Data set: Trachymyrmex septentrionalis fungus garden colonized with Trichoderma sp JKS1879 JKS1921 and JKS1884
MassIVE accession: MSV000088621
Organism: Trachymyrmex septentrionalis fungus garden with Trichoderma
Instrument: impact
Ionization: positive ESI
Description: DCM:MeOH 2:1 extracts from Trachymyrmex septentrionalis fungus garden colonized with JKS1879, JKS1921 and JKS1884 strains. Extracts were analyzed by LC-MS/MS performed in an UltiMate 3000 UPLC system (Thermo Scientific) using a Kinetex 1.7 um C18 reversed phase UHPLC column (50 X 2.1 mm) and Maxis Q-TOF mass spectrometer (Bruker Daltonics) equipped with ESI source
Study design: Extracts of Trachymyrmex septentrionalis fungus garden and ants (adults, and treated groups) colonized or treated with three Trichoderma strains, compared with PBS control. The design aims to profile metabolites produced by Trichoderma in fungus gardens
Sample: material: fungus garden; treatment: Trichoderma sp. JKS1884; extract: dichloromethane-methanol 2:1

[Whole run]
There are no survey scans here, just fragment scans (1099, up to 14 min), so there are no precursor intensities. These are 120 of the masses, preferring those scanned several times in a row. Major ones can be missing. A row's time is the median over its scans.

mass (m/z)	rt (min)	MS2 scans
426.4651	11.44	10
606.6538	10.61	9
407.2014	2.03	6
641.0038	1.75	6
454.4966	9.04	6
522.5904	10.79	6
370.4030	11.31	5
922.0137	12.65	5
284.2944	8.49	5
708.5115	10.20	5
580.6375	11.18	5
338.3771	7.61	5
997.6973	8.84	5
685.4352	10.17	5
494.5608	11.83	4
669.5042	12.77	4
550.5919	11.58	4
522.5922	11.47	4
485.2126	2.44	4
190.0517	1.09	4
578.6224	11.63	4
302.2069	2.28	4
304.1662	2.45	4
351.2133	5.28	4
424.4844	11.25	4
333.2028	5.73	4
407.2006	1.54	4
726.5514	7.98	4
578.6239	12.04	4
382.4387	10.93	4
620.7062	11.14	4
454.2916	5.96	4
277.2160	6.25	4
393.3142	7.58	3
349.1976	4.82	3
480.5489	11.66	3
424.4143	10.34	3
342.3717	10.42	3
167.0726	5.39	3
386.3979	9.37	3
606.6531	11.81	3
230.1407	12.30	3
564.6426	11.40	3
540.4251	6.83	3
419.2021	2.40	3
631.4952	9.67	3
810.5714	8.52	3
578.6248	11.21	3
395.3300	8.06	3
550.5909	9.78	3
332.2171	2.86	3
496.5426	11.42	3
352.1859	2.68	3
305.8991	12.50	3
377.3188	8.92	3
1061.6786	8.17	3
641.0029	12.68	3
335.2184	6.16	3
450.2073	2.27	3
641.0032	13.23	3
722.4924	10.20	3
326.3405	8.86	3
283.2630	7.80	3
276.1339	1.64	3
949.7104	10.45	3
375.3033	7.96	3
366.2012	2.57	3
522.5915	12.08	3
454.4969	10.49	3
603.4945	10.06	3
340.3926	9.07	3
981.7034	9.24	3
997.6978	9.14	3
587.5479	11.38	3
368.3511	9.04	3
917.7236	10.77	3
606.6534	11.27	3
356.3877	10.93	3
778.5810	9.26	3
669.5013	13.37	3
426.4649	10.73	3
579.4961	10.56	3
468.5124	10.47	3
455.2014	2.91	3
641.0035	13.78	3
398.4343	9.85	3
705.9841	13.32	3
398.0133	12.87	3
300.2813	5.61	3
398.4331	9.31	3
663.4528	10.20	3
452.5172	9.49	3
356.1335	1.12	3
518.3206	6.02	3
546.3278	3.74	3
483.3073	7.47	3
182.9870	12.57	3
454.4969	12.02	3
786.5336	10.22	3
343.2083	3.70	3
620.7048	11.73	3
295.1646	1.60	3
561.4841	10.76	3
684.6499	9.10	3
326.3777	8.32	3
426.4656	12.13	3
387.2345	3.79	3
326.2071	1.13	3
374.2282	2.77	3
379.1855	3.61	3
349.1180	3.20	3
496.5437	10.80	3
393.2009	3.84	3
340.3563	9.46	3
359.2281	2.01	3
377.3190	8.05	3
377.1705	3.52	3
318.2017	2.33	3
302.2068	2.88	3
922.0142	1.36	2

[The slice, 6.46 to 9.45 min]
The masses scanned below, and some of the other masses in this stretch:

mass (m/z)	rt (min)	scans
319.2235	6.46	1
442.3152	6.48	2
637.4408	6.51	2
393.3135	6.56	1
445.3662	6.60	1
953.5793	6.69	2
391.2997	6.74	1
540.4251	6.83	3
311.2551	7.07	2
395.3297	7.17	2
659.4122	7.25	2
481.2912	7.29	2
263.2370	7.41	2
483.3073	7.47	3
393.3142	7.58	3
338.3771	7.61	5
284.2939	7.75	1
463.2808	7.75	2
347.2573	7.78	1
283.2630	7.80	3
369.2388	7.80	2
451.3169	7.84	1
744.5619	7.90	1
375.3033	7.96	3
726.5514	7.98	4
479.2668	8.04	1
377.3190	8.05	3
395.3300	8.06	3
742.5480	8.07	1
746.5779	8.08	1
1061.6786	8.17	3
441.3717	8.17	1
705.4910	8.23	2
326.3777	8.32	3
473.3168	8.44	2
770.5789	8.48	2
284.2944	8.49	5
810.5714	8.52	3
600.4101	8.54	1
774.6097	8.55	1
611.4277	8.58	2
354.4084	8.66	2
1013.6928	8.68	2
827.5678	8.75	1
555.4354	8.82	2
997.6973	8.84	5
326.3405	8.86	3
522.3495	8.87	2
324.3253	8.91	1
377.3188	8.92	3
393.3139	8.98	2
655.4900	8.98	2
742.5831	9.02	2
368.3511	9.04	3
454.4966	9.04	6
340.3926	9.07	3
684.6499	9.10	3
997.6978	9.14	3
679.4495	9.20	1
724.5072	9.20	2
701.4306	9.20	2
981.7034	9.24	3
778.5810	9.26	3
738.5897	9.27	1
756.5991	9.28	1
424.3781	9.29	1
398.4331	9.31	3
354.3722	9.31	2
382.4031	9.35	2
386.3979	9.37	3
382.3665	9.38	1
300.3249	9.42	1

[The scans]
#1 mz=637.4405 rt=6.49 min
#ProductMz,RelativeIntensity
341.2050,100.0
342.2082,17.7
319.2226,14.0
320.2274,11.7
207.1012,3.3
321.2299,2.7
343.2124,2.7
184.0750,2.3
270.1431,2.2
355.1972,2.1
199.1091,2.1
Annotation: Formula candidates: C35H61N2O8+ 0.12. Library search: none.

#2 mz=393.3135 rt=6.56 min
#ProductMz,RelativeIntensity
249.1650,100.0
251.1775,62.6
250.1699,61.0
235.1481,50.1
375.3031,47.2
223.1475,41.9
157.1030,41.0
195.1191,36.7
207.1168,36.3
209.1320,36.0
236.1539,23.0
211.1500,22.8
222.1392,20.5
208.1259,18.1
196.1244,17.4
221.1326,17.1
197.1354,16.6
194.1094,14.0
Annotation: Tentative composition C28H41O+. (p = 0.86).
Fragment ions: 157.1030 = C12H13+ | 194.1094 = C15H14+• | 195.1191 = C15H15+ | 207.1168 = C16H15+ | 208.1259 = C16H16+• | 209.1320 = C16H17+ | 211.1500 = C16H19+ | 221.1326 = C17H17+ | 235.1481 = C18H19+ | 249.1650 = C19H21+

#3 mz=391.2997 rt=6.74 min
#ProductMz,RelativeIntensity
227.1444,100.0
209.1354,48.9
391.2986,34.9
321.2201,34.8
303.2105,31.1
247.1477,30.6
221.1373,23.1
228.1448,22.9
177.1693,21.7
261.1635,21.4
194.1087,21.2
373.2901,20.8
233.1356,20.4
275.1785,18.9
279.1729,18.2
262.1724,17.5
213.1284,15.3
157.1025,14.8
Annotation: Tentative composition C28H39O+.

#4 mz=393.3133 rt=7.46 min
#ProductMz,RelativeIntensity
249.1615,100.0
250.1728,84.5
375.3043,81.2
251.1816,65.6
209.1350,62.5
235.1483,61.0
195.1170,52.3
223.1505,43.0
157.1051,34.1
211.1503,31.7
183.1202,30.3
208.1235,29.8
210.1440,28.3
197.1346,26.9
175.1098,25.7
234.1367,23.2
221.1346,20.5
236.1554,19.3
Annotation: Tentative composition C28H41O+. (p = 0.86).
Fragment ions: 195.1170 = C15H15+ | 197.1346 = C15H17+ | 209.1350 = C16H17+ | 211.1503 = C16H19+ | 221.1346 = C17H17+ | 223.1505 = C17H19+ | 235.1483 = C18H19+ | 236.1554 = C18H20+• | 250.1728 = C19H22+• | 251.1816 = C19H23+ | 375.3043 = C28H39+

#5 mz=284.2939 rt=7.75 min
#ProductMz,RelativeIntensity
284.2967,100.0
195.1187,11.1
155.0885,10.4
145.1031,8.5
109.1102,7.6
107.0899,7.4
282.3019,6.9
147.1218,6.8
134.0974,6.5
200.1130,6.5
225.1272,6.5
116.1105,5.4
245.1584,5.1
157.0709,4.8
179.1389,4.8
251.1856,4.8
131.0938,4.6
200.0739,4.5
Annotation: Composition C18H38NO+; not identified further. This scan alone may not settle the call.

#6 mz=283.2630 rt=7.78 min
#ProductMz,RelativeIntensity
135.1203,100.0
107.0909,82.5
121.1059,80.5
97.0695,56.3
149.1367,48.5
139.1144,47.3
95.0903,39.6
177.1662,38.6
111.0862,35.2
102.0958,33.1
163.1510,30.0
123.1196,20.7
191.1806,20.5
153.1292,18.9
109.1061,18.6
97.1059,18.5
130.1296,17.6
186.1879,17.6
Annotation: Tentative composition C18H35O2+. This scan alone may not settle the call. Much of the strong signal is not assigned to this ion.

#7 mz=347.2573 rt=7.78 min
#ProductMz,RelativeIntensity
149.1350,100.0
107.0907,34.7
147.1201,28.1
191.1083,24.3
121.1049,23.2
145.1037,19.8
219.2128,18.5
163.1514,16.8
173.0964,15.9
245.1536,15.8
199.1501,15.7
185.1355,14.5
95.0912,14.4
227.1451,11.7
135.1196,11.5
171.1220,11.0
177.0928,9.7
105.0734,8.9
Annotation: Composition C22H35O3+; not identified further. This scan alone may not settle the call. Much of the strong signal is not assigned to this ion.

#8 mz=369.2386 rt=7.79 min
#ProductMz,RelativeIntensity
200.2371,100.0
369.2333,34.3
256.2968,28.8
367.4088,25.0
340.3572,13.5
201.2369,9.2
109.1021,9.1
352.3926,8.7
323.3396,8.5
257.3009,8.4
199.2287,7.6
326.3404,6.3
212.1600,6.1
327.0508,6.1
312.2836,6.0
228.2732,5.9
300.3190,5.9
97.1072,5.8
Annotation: Composition C22H34NaO3+; not identified further. This ion alone may not settle the call.

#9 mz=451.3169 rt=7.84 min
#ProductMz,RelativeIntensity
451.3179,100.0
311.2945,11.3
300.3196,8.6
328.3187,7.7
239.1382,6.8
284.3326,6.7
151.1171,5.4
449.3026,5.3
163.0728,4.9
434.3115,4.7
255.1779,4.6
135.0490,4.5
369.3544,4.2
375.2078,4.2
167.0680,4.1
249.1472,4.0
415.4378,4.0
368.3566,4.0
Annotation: Composition C28H44NaO3+; not identified further. This ion alone may not settle the call.

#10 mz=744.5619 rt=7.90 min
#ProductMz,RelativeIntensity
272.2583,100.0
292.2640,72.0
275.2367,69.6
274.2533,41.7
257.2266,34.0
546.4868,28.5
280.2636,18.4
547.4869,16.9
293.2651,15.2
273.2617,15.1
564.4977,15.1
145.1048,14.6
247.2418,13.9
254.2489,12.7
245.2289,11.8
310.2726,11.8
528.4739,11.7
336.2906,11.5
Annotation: Lipid HexCer 35:2;O4 (C41H77NO10, [M+H]+); chains and positions are not fixed. (p = 0.91).
Fragment ions: 245.2289 = C18H29+ | 247.2418 = C18H31+ | 254.2489 = C16H32NO+ | 257.2266 = C19H29+ | 272.2583 = C16H34NO2+ | 274.2533 = C19H32N+ | 275.2367 = C19H31O+ | 280.2636 = C18H34NO+ | 292.2640 = C19H34NO+ | 336.2906 = C21H38NO2+ | 547.4869 = C39H63O+ | 564.4977 = C35H66NO4+

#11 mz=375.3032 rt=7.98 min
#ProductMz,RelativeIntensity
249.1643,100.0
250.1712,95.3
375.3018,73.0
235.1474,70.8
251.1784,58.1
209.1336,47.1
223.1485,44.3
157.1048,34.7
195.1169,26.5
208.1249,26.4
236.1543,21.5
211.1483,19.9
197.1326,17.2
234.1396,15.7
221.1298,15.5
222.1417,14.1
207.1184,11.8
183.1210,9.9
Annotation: Formula candidates: C20H43N2O2S+ 0.35. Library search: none.

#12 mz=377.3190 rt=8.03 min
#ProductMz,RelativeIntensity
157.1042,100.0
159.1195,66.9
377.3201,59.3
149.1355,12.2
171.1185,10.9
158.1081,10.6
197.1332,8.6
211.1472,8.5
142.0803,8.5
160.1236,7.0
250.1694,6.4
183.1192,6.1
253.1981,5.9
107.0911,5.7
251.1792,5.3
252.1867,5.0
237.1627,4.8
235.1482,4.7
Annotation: Tentative composition C28H41+. This scan alone may not settle the call. Much of the strong signal is not assigned to this ion.

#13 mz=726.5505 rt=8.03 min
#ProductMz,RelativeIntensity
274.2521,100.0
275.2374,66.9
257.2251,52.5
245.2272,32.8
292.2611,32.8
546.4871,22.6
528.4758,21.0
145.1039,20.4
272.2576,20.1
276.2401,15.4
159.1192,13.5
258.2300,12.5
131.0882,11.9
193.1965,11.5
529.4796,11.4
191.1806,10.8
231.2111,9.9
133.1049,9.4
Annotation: Elutes with scan 10, and the two masses fit one molecule, C41H77NO10, as [M+H]+ there and [M+H-H2O]+ here. The ion is then C41H76NO9+.
Fragment ions: 191.1806 = C14H23+ | 193.1965 = C14H25+ | 231.2111 = C17H27+ | 245.2272 = C18H29+ | 275.2374 = C19H31O+ | 529.4796 = C39H61+

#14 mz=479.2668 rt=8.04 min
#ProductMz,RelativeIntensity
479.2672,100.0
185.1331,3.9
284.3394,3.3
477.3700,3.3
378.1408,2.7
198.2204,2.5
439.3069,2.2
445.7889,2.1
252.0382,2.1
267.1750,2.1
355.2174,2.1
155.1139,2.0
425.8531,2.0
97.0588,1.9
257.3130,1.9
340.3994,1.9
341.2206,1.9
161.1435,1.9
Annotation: Tentative composition C28H41NaO3P+. This ion alone may not settle the call.

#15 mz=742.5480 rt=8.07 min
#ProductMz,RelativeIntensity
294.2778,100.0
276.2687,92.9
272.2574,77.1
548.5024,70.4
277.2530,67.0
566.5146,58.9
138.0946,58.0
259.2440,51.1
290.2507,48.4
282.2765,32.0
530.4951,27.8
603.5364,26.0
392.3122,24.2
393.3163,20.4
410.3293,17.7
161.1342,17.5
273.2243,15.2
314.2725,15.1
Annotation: Tentative composition C41H76NO10+. (p = 0.76).
Fragment ions: 161.1342 = C12H17+ | 259.2440 = C19H31+ | 273.2243 = C19H29O+ | 276.2687 = C19H34N+ | 277.2530 = C19H33O+ | 290.2507 = C19H32NO+ | 314.2725 = C18H36NO3+ | 392.3122 = C28H40O+• | 393.3163 = C28H41O+ | 410.3293 = C24H44NO4+ | 530.4951 = C35H64NO2+ | 548.5024 = C35H66NO3+ | 566.5146 = C35H68NO4+ | 603.5364 = C39H71O4+

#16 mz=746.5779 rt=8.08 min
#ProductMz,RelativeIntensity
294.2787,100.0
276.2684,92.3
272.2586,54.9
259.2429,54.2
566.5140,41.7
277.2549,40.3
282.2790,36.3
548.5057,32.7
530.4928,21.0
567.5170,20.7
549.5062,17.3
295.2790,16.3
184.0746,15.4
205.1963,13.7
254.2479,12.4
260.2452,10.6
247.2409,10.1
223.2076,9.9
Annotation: Ion C41H80NO10+, likely [M+H]+ of C41H79NO10; structure open. (p = 0.99). Likely class: Sphingolipids.
Fragment ions: 205.1963 = C15H25+ | 223.2076 = C15H27O+ | 254.2479 = C16H32NO+ | 259.2429 = C19H31+ | 272.2586 = C16H34NO2+ | 276.2684 = C19H34N+ | 277.2549 = C19H33O+ | 282.2790 = C18H36NO+ | 294.2787 = C19H36NO+ | 548.5057 = C35H66NO3+ | 549.5062 = C39H65O+ | 566.5140 = C35H68NO4+

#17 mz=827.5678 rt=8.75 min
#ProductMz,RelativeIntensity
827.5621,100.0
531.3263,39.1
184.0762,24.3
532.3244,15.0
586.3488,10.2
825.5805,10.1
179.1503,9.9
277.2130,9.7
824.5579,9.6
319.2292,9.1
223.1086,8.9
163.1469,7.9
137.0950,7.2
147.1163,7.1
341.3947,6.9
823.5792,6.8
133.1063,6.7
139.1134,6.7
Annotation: By mass alone: 139.1134 C9H15O+. Formula: undetermined. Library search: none.

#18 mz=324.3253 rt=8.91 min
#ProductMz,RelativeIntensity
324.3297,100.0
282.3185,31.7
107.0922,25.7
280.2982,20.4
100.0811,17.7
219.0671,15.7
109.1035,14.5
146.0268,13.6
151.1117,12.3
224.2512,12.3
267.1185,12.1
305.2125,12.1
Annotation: Tentative composition C21H42NO+.

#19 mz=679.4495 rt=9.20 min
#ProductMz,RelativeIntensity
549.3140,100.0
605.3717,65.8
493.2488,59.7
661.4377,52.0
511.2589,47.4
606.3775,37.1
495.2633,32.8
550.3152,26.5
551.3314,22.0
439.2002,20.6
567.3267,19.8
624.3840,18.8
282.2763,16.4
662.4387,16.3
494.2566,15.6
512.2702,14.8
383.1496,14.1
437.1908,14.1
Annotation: Formula: undetermined. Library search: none.

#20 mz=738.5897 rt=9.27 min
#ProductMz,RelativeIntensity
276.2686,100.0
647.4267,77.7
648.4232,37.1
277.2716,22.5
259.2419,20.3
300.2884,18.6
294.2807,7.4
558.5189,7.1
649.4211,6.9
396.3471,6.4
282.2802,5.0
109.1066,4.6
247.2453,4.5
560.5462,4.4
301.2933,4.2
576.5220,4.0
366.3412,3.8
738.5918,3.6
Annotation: Composition C43H80NO8+; not identified further.

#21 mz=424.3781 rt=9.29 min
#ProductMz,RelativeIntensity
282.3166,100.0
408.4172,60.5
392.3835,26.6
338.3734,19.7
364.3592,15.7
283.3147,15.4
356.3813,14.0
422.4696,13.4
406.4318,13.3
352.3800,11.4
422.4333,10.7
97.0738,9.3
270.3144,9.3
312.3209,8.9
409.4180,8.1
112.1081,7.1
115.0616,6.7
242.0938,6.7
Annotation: Tentative composition C26H50NO3+.

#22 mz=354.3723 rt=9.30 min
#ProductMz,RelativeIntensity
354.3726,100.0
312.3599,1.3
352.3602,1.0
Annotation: Composition C23H48NO+; not identified further. This scan alone may not settle the call.

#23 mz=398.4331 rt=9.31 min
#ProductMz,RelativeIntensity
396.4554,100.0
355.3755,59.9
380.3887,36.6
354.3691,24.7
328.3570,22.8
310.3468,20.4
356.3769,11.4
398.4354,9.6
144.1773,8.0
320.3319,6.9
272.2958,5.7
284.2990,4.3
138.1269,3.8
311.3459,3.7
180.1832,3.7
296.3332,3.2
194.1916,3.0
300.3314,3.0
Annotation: Tentative composition C26H56NO+. This scan alone may not settle the call. Much of the strong signal is not assigned to this ion.

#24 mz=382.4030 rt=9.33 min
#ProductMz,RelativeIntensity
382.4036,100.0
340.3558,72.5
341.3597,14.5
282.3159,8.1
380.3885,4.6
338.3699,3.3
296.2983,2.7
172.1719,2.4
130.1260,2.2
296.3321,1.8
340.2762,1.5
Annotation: Composition C25H52NO+; not identified further. This scan alone may not settle the call.

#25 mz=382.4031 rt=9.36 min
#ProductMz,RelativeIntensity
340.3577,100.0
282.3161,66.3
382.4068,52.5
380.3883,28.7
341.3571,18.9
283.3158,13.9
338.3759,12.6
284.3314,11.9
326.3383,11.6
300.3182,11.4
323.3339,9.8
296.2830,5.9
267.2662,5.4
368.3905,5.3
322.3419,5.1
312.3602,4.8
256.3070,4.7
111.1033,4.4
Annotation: Ion C25H52NO+, likely [M+H]+ of C25H51NO; structure open. (p = 0.70).
Fragment ions: 282.3161 = C19H40N+ | 284.3314 = C19H42N+ | 323.3339 = C22H43O+ | 340.3577 = C22H46NO+ | 368.3905 = C24H50NO+ | 382.4068 = C25H52NO+ precursor

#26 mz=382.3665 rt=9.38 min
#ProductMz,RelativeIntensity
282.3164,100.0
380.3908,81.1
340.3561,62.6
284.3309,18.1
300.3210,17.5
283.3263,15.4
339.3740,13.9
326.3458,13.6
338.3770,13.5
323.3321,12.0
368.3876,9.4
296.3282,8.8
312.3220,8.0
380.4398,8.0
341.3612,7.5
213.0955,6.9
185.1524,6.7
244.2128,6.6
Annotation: Composition C24H48NO2+; not identified further. This scan alone may not settle the call.

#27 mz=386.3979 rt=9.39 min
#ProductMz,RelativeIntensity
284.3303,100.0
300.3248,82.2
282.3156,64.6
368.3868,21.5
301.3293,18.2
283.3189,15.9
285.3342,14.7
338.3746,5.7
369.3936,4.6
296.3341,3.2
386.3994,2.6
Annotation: Tentative composition C24H52NO2+. This ion alone may not settle the call.

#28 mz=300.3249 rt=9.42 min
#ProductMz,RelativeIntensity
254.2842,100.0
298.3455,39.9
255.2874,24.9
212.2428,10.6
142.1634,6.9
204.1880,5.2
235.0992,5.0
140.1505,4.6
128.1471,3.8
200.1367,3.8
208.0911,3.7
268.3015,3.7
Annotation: Composition C19H42NO+; not identified further. This scan alone may not settle the call. (p = 0.97).
Fragment ions: 254.2842 = C17H36N+

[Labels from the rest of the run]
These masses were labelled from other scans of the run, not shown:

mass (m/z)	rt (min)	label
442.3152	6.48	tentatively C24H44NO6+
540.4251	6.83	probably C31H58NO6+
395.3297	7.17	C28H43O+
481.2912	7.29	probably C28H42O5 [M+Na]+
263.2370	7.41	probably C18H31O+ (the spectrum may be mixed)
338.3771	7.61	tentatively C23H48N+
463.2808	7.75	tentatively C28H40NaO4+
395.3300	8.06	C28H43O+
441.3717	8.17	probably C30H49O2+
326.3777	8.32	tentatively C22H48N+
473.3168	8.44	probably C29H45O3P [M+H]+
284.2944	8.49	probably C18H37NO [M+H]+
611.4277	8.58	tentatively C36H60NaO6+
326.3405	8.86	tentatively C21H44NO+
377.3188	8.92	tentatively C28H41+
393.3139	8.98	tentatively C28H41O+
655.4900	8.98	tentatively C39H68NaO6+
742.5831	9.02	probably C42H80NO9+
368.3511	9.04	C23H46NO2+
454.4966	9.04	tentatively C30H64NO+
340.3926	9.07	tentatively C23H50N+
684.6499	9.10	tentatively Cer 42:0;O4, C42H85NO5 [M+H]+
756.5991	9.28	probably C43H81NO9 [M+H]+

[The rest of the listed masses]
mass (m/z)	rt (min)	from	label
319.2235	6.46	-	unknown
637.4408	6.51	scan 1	unknown
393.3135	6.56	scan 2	tentatively C28H41O+
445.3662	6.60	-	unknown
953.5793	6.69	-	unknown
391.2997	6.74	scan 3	tentatively C28H39O+
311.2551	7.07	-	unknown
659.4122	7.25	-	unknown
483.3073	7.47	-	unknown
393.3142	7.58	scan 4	tentatively C28H41O+
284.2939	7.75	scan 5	probably C18H38NO+
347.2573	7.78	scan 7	probably C22H35O3+ (the spectrum may be mixed)
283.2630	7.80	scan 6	tentatively C18H35O2+ (the spectrum may be mixed)
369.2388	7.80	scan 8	probably C22H34NaO3+
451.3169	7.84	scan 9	probably C28H44NaO3+
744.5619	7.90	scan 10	HexCer 35:2;O4, C41H77NO10 [M+H]+
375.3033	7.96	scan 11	unknown
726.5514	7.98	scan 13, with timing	probably [M+H-H2O]+ of the molecule that gives 744.5619 (HexCer 35:2;O4)
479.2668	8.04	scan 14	tentatively C28H41NaO3P+
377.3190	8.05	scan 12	tentatively C28H41+ (the spectrum may be mixed)
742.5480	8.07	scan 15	tentatively C41H76NO10+
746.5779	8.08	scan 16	probably C41H79NO10 [M+H]+
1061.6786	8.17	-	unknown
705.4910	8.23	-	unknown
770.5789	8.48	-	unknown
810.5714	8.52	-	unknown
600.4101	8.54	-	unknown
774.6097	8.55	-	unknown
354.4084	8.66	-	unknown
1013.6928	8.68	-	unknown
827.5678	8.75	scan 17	unknown
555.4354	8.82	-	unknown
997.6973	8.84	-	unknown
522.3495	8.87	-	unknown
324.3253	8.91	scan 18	tentatively C21H42NO+
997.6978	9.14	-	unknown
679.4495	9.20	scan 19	unknown
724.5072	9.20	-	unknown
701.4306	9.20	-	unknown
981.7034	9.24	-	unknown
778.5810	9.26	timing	probably [M+Na]+ of the molecule that gives 756.5991 (C43H81NO9)
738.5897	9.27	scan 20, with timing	probably [M+H-H2O]+ of the molecule that gives 756.5991 (C43H81NO9)
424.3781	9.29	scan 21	tentatively C26H50NO3+
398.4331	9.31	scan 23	tentatively C26H56NO+ (the spectrum may be mixed)
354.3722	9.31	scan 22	probably C23H48NO+
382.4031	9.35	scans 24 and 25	probably C25H51NO [M+H]+
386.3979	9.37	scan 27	tentatively C24H52NO2+
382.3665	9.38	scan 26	probably C24H48NO2+
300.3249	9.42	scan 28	probably C19H42NO+

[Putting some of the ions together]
- At 7.90 min, 2 masses probably come from one molecule, HexCer 35:2;O4 (C41H77NO10): 744.5619 [M+H]+ and 726.5514 [M+H-H2O]+.
- At 9.28 min, 3 masses probably come from one molecule, C43H81NO9: 756.5991 [M+H]+, 778.5810 [M+Na]+ and 738.5897 [M+H-H2O]+.